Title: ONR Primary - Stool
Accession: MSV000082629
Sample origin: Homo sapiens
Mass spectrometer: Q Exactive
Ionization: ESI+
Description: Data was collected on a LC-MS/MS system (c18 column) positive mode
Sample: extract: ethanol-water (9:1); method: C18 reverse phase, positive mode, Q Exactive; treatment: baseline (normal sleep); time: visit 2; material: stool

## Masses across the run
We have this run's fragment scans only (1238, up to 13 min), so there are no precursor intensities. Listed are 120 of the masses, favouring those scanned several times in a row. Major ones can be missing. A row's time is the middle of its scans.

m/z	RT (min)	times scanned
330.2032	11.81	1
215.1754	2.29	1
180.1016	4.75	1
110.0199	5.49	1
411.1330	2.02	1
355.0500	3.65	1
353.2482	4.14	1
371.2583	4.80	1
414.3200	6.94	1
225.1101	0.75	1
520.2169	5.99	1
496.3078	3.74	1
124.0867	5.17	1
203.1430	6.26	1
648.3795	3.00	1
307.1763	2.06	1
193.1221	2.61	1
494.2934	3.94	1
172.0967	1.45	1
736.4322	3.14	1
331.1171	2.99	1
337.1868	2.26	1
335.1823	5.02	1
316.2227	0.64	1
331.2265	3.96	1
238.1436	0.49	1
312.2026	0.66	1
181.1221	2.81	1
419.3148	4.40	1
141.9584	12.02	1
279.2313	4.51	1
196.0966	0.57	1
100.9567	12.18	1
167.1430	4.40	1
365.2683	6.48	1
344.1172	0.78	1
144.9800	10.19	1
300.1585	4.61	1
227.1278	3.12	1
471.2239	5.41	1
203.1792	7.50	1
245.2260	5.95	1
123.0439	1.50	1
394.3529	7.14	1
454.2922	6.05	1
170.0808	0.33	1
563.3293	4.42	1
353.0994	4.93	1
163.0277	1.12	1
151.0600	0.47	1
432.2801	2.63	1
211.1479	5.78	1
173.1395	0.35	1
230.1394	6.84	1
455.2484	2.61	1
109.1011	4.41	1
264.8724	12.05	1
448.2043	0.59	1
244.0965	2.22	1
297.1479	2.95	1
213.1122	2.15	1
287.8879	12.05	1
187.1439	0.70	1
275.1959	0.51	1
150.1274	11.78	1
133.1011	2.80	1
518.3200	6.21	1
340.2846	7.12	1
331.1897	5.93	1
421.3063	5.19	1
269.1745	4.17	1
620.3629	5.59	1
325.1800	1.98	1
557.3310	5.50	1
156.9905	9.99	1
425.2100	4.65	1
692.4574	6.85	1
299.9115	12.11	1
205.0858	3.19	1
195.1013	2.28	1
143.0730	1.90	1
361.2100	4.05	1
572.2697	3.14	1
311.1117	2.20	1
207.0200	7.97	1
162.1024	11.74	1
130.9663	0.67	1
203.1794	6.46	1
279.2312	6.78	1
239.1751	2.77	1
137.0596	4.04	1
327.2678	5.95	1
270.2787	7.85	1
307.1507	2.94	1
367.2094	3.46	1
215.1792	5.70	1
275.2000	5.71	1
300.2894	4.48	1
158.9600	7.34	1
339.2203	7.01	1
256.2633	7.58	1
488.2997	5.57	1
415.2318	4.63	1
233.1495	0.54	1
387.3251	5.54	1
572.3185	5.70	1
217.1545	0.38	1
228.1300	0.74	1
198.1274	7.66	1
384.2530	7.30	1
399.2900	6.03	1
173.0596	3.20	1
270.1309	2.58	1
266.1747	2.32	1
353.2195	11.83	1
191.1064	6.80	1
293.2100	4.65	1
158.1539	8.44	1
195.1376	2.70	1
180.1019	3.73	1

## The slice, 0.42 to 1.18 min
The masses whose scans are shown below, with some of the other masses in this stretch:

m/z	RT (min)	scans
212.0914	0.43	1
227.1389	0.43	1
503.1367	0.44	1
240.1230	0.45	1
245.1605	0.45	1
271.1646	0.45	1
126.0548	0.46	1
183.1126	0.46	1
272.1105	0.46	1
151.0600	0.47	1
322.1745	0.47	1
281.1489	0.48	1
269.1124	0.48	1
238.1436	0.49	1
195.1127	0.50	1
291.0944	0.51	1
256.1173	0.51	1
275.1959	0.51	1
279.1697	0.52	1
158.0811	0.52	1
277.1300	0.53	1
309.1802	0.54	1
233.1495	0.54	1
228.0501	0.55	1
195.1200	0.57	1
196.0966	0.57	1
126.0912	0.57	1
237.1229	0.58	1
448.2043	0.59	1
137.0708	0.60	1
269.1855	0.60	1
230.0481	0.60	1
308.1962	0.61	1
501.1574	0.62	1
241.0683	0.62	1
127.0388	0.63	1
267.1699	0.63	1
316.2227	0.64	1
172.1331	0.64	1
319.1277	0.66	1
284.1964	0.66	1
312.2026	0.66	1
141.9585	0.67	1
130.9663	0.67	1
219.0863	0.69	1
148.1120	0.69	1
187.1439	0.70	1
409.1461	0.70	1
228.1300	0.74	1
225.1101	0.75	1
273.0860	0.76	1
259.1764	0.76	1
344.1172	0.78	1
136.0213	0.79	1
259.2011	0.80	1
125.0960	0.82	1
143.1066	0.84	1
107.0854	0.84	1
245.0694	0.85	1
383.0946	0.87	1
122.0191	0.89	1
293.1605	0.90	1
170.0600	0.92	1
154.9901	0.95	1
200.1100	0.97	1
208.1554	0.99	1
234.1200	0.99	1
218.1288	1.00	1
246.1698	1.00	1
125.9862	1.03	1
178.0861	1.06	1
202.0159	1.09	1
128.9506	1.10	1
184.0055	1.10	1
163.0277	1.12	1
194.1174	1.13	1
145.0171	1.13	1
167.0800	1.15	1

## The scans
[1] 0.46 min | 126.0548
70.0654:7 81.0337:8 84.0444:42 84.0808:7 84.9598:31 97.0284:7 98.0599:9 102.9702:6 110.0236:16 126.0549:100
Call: Ion formula C6H8NO2+; adduct and structure open. (p = 1.00).
Assigned peaks:
70.0654 C4H8N+
81.0337 C5H5O+
84.0444 C4H6NO+
97.0284 C5H5O2+
98.0599 C5H8NO+
110.0236 C5H4NO2+
126.0549 precursor

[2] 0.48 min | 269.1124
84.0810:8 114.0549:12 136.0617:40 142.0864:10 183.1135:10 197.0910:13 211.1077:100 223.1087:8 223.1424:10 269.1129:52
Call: Ion C12H17N2O5+, likely [M+H]+ of C12H16N2O5; structure open. (p = 0.84).
Assigned peaks:
84.0810 C5H10N+
114.0549 C5H8NO2+
142.0864 C7H12NO2+
183.1135 C9H15N2O2+
211.1077 C10H15N2O3+
223.1087 C11H15N2O3+
269.1129 precursor

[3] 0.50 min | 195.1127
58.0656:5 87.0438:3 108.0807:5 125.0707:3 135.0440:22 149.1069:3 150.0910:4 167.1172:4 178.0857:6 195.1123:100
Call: Ion formula C10H15N2O2+; adduct and structure open. (p = 0.96).
Assigned peaks:
58.0656 C3H8N+
87.0438 C4H7O2+
108.0807 C7H10N+
125.0707 C6H9N2O+
135.0440 C8H7O2+
149.1069 C9H13N2+
150.0910 C9H12NO+
167.1172 C9H15N2O+
178.0857 C10H12NO2+
195.1123 precursor

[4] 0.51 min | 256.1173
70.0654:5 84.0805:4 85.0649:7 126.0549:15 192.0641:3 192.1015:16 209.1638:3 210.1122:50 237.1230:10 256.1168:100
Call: Ion C12H18NO5+, likely [M+H]+ of C12H17NO5; structure open. (p = 0.89). Class: Carboxylic acids and derivatives.
Assigned peaks:
70.0654 C4H8N+
84.0805 C5H10N+
85.0649 C5H9O+
126.0549 C6H8NO2+
192.1015 C11H14NO2+
210.1122 C11H16NO3+
256.1168 precursor

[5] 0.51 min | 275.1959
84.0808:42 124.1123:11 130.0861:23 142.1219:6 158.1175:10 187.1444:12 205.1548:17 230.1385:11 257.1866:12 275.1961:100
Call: Ion C13H27N2O4+, likely [M+H]+ of C13H26N2O4; structure open. (p = 0.94). Class: Carboxylic acids and derivatives.
Chance of each structure for C13H26N2O4 [M+H]+:
CCCC(=O)NC(CCCCNCC(C)O)C(=O)O (in silico): 0.13
other: 0.87
Assigned peaks:
84.0808 C5H10N+
124.1123 C8H14N+
130.0861 C6H12NO2+
142.1219 C8H16NO+
158.1175 C8H16NO2+
187.1444 C9H19N2O2+
205.1548 C9H21N2O3+
230.1385 C11H20NO4+
257.1866 C13H25N2O3+
275.1961 precursor

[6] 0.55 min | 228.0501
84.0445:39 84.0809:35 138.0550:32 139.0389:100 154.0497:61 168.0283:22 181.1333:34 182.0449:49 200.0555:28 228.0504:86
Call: Ion formula C9H10NO6+; adduct and structure open. (p = 0.99).
Assigned peaks:
84.0445 C4H6NO+
138.0550 C7H8NO2+
139.0389 C7H7O3+
154.0497 C7H8NO3+
168.0283 C7H6NO4+
182.0449 C8H8NO4+
200.0555 C8H10NO5+
228.0504 precursor

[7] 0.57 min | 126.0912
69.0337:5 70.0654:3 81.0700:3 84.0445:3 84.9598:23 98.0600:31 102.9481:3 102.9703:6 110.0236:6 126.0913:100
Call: Ion formula C7H12NO+; adduct and structure open. (p = 0.95).
Assigned peaks:
69.0337 C4H5O+
70.0654 C4H8N+
81.0700 C6H9+
84.0445 C4H6NO+
98.0600 C5H8NO+
126.0913 precursor

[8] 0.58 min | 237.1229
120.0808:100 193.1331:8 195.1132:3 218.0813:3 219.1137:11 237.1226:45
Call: Ion C12H17N2O3+, likely [M+H]+ of C12H16N2O3; structure open. (p = 0.93). Class: Carboxylic acids and derivatives.
Chance of each structure for C12H16N2O3 [M+H]+:
2-(ethylcarbamoylamino)-3-phenylpropanoic acid, CCNC(=O)NC(Cc1ccccc1)C(=O)O: 0.14
Ala-phe, CC(N)C(=O)NC(Cc1ccccc1)C(=O)O: 0.11
beta-Ala-Phe, NCCC(=O)NC(Cc1ccccc1)C(=O)O: 0.05
other: 0.70
Assigned peaks:
120.0808 C8H10N+
193.1331 C11H17N2O+
219.1137 C12H15N2O2+
237.1226 precursor

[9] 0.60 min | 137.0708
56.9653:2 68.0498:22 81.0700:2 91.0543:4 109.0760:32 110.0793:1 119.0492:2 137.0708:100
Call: Ion formula C7H9N2O+; adduct and structure open. (p = 0.93).
Assigned peaks:
68.0498 C4H6N+
81.0700 C6H9+
109.0760 C6H9N2+
137.0708 precursor

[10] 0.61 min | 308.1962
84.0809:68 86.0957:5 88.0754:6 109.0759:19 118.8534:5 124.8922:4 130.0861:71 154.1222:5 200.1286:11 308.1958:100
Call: Best ion formula, uncertain: C16H26N3O3+. (p = 0.82). Class: Carboxylic acids and derivatives.
Assigned peaks:
84.0809 C5H10N+
86.0957 C5H12N+
88.0754 C4H10NO+
109.0759 C6H9N2+
130.0861 C6H12NO2+
154.1222 C9H16NO+
200.1286 C10H18NO3+
308.1958 precursor

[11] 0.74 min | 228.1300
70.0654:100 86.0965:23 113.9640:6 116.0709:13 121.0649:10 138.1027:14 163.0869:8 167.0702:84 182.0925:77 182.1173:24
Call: Small ions: 86.0965 C5H12N+. Often a marker: 86.0965 (leucine or isoleucine immonium); isomers are possible.

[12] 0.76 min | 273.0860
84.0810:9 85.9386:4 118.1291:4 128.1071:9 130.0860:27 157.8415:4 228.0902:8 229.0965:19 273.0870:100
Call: Ion formula C14H13N2O4+; adduct and structure open. This scan alone may not settle the call.

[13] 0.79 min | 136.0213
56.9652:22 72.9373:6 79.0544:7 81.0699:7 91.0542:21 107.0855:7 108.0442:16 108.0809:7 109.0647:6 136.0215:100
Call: Likely inorganic or metal-containing ion. This scan alone may not settle the call. (p = 0.77)

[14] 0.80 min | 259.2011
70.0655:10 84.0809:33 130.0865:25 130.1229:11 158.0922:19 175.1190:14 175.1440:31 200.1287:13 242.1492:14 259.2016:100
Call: Ion C13H27N2O3+, likely [M+H]+ of C13H26N2O3; structure open. (p = 0.86). Class: Carboxylic acids and derivatives.
Chance of each structure for C13H26N2O3 [M+H]+:
6-(dimethylamino)-2-(pentanoylamino)hexanoic acid, CCCCC(=O)NC(CCCCN(C)C)C(=O)O: 0.28
other: 0.72
Assigned peaks:
70.0655 C4H8N+
84.0809 C5H10N+
130.0865 C6H12NO2+
130.1229 C7H16NO+
175.1440 C8H19N2O2+
200.1287 C10H18NO3+
259.2016 precursor

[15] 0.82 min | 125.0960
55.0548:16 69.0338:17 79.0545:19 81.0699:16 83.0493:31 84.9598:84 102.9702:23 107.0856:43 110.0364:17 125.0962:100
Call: Ion C8H13O+, likely [M+H]+ of C8H12O; structure open.

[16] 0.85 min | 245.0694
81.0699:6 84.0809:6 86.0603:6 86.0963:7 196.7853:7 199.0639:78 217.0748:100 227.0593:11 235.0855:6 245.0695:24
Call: Likely metal adduct ion. (p = 0.85)

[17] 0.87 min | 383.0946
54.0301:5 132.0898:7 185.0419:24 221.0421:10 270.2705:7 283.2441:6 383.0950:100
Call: Ion C15H20NaO10+, likely [M+Na]+ of C15H20O10; structure open. (p = 0.74).
Chance of each structure for C15H20O10 [M+Na]+:
Benzoic acid + 1O, 2MeO, O-Hex, COc1cc(C(=O)OC2OC(CO)C(O)C(O)C2O)cc(OC)c1O: 0.15
COc1cc(C(=O)O)cc(CO)c1OC1OC(CO)C(O)C(O)C1O: 0.09
Glucosyringic acid, COc1cc(C(=O)O)cc(OC)c1OC1OC(CO)C(O)C(O)C1O: 0.08
COc1cc(C(=O)OC2OC(CO)C(O)C(O)C2O)cc(O)c1OC: 0.08
other: 0.60
Assigned peaks:
185.0419 C6H10NaO5+
221.0421 C9H10NaO5+
383.0950 precursor

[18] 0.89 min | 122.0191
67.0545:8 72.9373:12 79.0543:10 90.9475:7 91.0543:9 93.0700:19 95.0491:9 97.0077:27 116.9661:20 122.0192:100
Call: Unknown.

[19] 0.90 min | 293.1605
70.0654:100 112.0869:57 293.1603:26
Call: Best ion formula, uncertain: C14H21N4O3+. (p = 0.58).
Assigned peaks:
70.0654 C4H8N+
112.0869 C5H10N3+
293.1603 precursor

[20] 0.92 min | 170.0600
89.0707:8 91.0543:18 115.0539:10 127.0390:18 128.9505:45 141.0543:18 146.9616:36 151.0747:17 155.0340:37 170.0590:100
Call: Ion formula C11H8NO+; adduct and structure open. This scan alone may not settle the call.

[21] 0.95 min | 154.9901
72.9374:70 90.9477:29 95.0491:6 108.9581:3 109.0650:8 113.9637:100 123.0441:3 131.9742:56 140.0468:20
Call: Likely inorganic or metal-containing ion. (p = 0.80)

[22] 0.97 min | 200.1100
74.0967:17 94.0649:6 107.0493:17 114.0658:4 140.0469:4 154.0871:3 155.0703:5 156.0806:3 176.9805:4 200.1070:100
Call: Candidate ion formulas, none certain: C10H18NOS+ 0.69. If C10H18NOS+: peaks explained: 107.0493 C7H7O+, 94.0649 C6H8N+, 74.0967 C4H12N+.

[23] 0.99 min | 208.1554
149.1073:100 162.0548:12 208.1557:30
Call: Ion C10H18N5+, likely [M+H]+ of C10H17N5; structure open. (p = 0.82).
Chance of each structure for C10H17N5 [M+H]+:
2-[4-(pyridin-2-ylamino)butyl]guanidine, NC(N)=NCCCCNc1ccccn1: 0.16
Cc1cc(N)nc(CCCN=C(N)N)c1 (in silico): 0.03
other: 0.81
Assigned peaks:
149.1073 C9H13N2+
208.1557 precursor

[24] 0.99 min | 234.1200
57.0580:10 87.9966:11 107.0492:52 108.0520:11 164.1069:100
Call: Small ions: 164.1069 C10H14NO+, 107.0492 C7H7O+.

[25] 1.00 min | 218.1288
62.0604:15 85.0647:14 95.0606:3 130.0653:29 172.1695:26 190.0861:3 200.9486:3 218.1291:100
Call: Small ions: 130.0653 C9H8N+, 95.0606 C5H7N2+, 85.0647 C5H9O+. Often a marker: 130.0653 (indole methylene); isomers are possible.

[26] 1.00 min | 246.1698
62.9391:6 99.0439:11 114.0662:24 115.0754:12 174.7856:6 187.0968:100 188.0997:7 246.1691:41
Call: Ion C12H24NO4+, likely [M]+ of C12H24NO4; structure open. (p = 0.85). Class: Organonitrogen compounds.
Assigned peaks:
99.0439 C5H7O2+
115.0754 C6H11O2+
187.0968 C9H15O4+
246.1691 precursor

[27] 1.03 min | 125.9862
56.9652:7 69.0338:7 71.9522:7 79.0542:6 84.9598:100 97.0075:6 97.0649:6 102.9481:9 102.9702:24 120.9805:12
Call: Likely inorganic or metal-containing ion. (p = 0.80)

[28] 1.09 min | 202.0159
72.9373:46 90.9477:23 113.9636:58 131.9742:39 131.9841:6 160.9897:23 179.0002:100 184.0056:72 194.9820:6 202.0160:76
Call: Likely iron adduct ion: FeC6H12NO3+. (p = 0.88)

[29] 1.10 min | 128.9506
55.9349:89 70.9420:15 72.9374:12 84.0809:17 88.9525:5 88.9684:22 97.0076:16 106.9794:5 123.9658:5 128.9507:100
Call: Likely inorganic or metal-containing ion. (p = 0.80)

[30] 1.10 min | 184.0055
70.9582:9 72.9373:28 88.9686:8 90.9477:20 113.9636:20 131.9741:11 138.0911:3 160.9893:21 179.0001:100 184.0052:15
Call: Likely inorganic or metal-containing ion. (p = 0.80)

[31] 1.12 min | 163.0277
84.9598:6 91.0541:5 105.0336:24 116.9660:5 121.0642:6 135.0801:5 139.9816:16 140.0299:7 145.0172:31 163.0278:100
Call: Losses from the precursor: H2O to 145.0172.

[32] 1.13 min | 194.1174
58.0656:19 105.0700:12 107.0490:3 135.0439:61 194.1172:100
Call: Ion C11H16NO2+, likely [M]+ of C11H16NO2; structure open. (p = 0.87).
Chance of each structure for C11H16NO2 [M]+:
(4-carboxyphenyl)methyl-trimethylazanium, C[N+](C)(C)Cc1ccc(C(=O)O)cc1: 0.53
(3-carboxyphenyl)methyl-trimethylazanium, C[N+](C)(C)Cc1cccc(C(=O)O)c1: 0.06
other: 0.41
Assigned peaks:
58.0656 C3H8N+
105.0700 C8H9+
107.0490 C7H7O+
135.0439 C8H7O2+
194.1172 precursor

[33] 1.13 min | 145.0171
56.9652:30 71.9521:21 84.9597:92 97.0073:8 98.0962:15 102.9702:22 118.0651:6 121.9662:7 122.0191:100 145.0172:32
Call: Losses from the precursor: C3H6 to 102.9702.

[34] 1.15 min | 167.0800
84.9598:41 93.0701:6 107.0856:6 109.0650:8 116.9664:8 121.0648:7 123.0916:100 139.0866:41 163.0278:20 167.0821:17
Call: Small ions: 139.0866 C7H11N2O+, 123.0916 C7H11N2+, 121.0648 C8H9O+, 109.0650 C7H9O+, 93.0701 C7H9+.

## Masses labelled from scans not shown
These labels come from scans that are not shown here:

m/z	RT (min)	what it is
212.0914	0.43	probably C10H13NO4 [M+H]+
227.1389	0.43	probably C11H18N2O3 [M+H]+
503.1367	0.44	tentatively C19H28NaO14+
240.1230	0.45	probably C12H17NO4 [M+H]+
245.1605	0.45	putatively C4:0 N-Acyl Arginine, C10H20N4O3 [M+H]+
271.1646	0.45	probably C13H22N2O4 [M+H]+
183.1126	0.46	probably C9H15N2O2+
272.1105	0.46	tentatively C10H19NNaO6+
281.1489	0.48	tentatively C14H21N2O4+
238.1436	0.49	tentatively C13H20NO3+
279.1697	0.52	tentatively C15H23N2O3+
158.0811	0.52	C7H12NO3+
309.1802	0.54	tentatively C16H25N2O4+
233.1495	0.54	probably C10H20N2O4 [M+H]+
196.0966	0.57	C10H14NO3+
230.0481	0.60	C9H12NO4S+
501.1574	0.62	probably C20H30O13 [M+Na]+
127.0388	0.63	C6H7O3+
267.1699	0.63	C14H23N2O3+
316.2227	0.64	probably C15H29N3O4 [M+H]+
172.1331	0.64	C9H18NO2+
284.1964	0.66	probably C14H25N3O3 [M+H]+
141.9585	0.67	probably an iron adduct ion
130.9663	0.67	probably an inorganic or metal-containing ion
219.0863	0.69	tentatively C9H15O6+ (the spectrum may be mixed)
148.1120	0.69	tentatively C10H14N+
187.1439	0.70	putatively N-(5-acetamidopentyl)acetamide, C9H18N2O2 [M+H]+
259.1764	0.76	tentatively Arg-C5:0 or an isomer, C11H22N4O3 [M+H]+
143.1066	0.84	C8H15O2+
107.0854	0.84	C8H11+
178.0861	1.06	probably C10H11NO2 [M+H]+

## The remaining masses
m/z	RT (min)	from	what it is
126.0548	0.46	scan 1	C6H8NO2+
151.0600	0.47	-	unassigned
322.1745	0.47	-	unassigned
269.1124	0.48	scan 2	probably C12H16N2O5 [M+H]+
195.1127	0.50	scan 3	C10H15N2O2+
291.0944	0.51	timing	probably [M+Na]+ of the molecule that gives 269.1124 (C12H16N2O5)
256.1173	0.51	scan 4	probably C12H17NO5 [M+H]+
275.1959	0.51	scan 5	probably C13H26N2O4 [M+H]+
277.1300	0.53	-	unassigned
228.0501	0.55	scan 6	C9H10NO6+
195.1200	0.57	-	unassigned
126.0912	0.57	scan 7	C7H12NO+
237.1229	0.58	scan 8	probably C12H16N2O3 [M+H]+
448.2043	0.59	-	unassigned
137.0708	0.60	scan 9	C7H9N2O+
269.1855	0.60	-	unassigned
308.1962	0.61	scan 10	tentatively C16H26N3O3+
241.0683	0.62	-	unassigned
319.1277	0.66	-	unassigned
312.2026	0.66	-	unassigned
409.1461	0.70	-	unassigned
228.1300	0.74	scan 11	unassigned
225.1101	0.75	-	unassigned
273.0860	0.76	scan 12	probably C14H13N2O4+
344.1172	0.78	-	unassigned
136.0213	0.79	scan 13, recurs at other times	probably an inorganic or metal-containing ion (perhaps background, or a peak's tail)
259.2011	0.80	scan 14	probably C13H26N2O3 [M+H]+
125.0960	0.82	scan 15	probably C8H12O [M+H]+
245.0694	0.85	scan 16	probably a metal adduct ion
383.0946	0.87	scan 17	probably C15H20O10 [M+Na]+
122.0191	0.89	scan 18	unassigned
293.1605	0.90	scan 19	tentatively C14H21N4O3+
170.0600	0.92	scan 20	probably C11H8NO+
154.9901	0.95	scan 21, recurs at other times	probably an inorganic or metal-containing ion (perhaps background, or a peak's tail)
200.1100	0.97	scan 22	unassigned
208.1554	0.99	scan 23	probably C10H17N5 [M+H]+
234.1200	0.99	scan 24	unassigned
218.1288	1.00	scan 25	unassigned
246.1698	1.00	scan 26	probably C12H24NO4 [M]+
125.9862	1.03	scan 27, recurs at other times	probably an inorganic or metal-containing ion (perhaps background, or a peak's tail)
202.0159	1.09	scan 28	probably an iron adduct ion
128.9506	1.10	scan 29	probably an inorganic or metal-containing ion
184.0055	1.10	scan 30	probably an inorganic or metal-containing ion
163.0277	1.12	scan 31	unassigned
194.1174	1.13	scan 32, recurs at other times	probably C11H16NO2 [M]+ (perhaps background, or a peak's tail)
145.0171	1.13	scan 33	unassigned
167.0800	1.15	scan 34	unassigned

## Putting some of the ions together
- At 0.48 min, 2 masses probably come from one molecule, C12H16N2O5: 269.1124 [M+H]+ and 291.0944 [M+Na]+.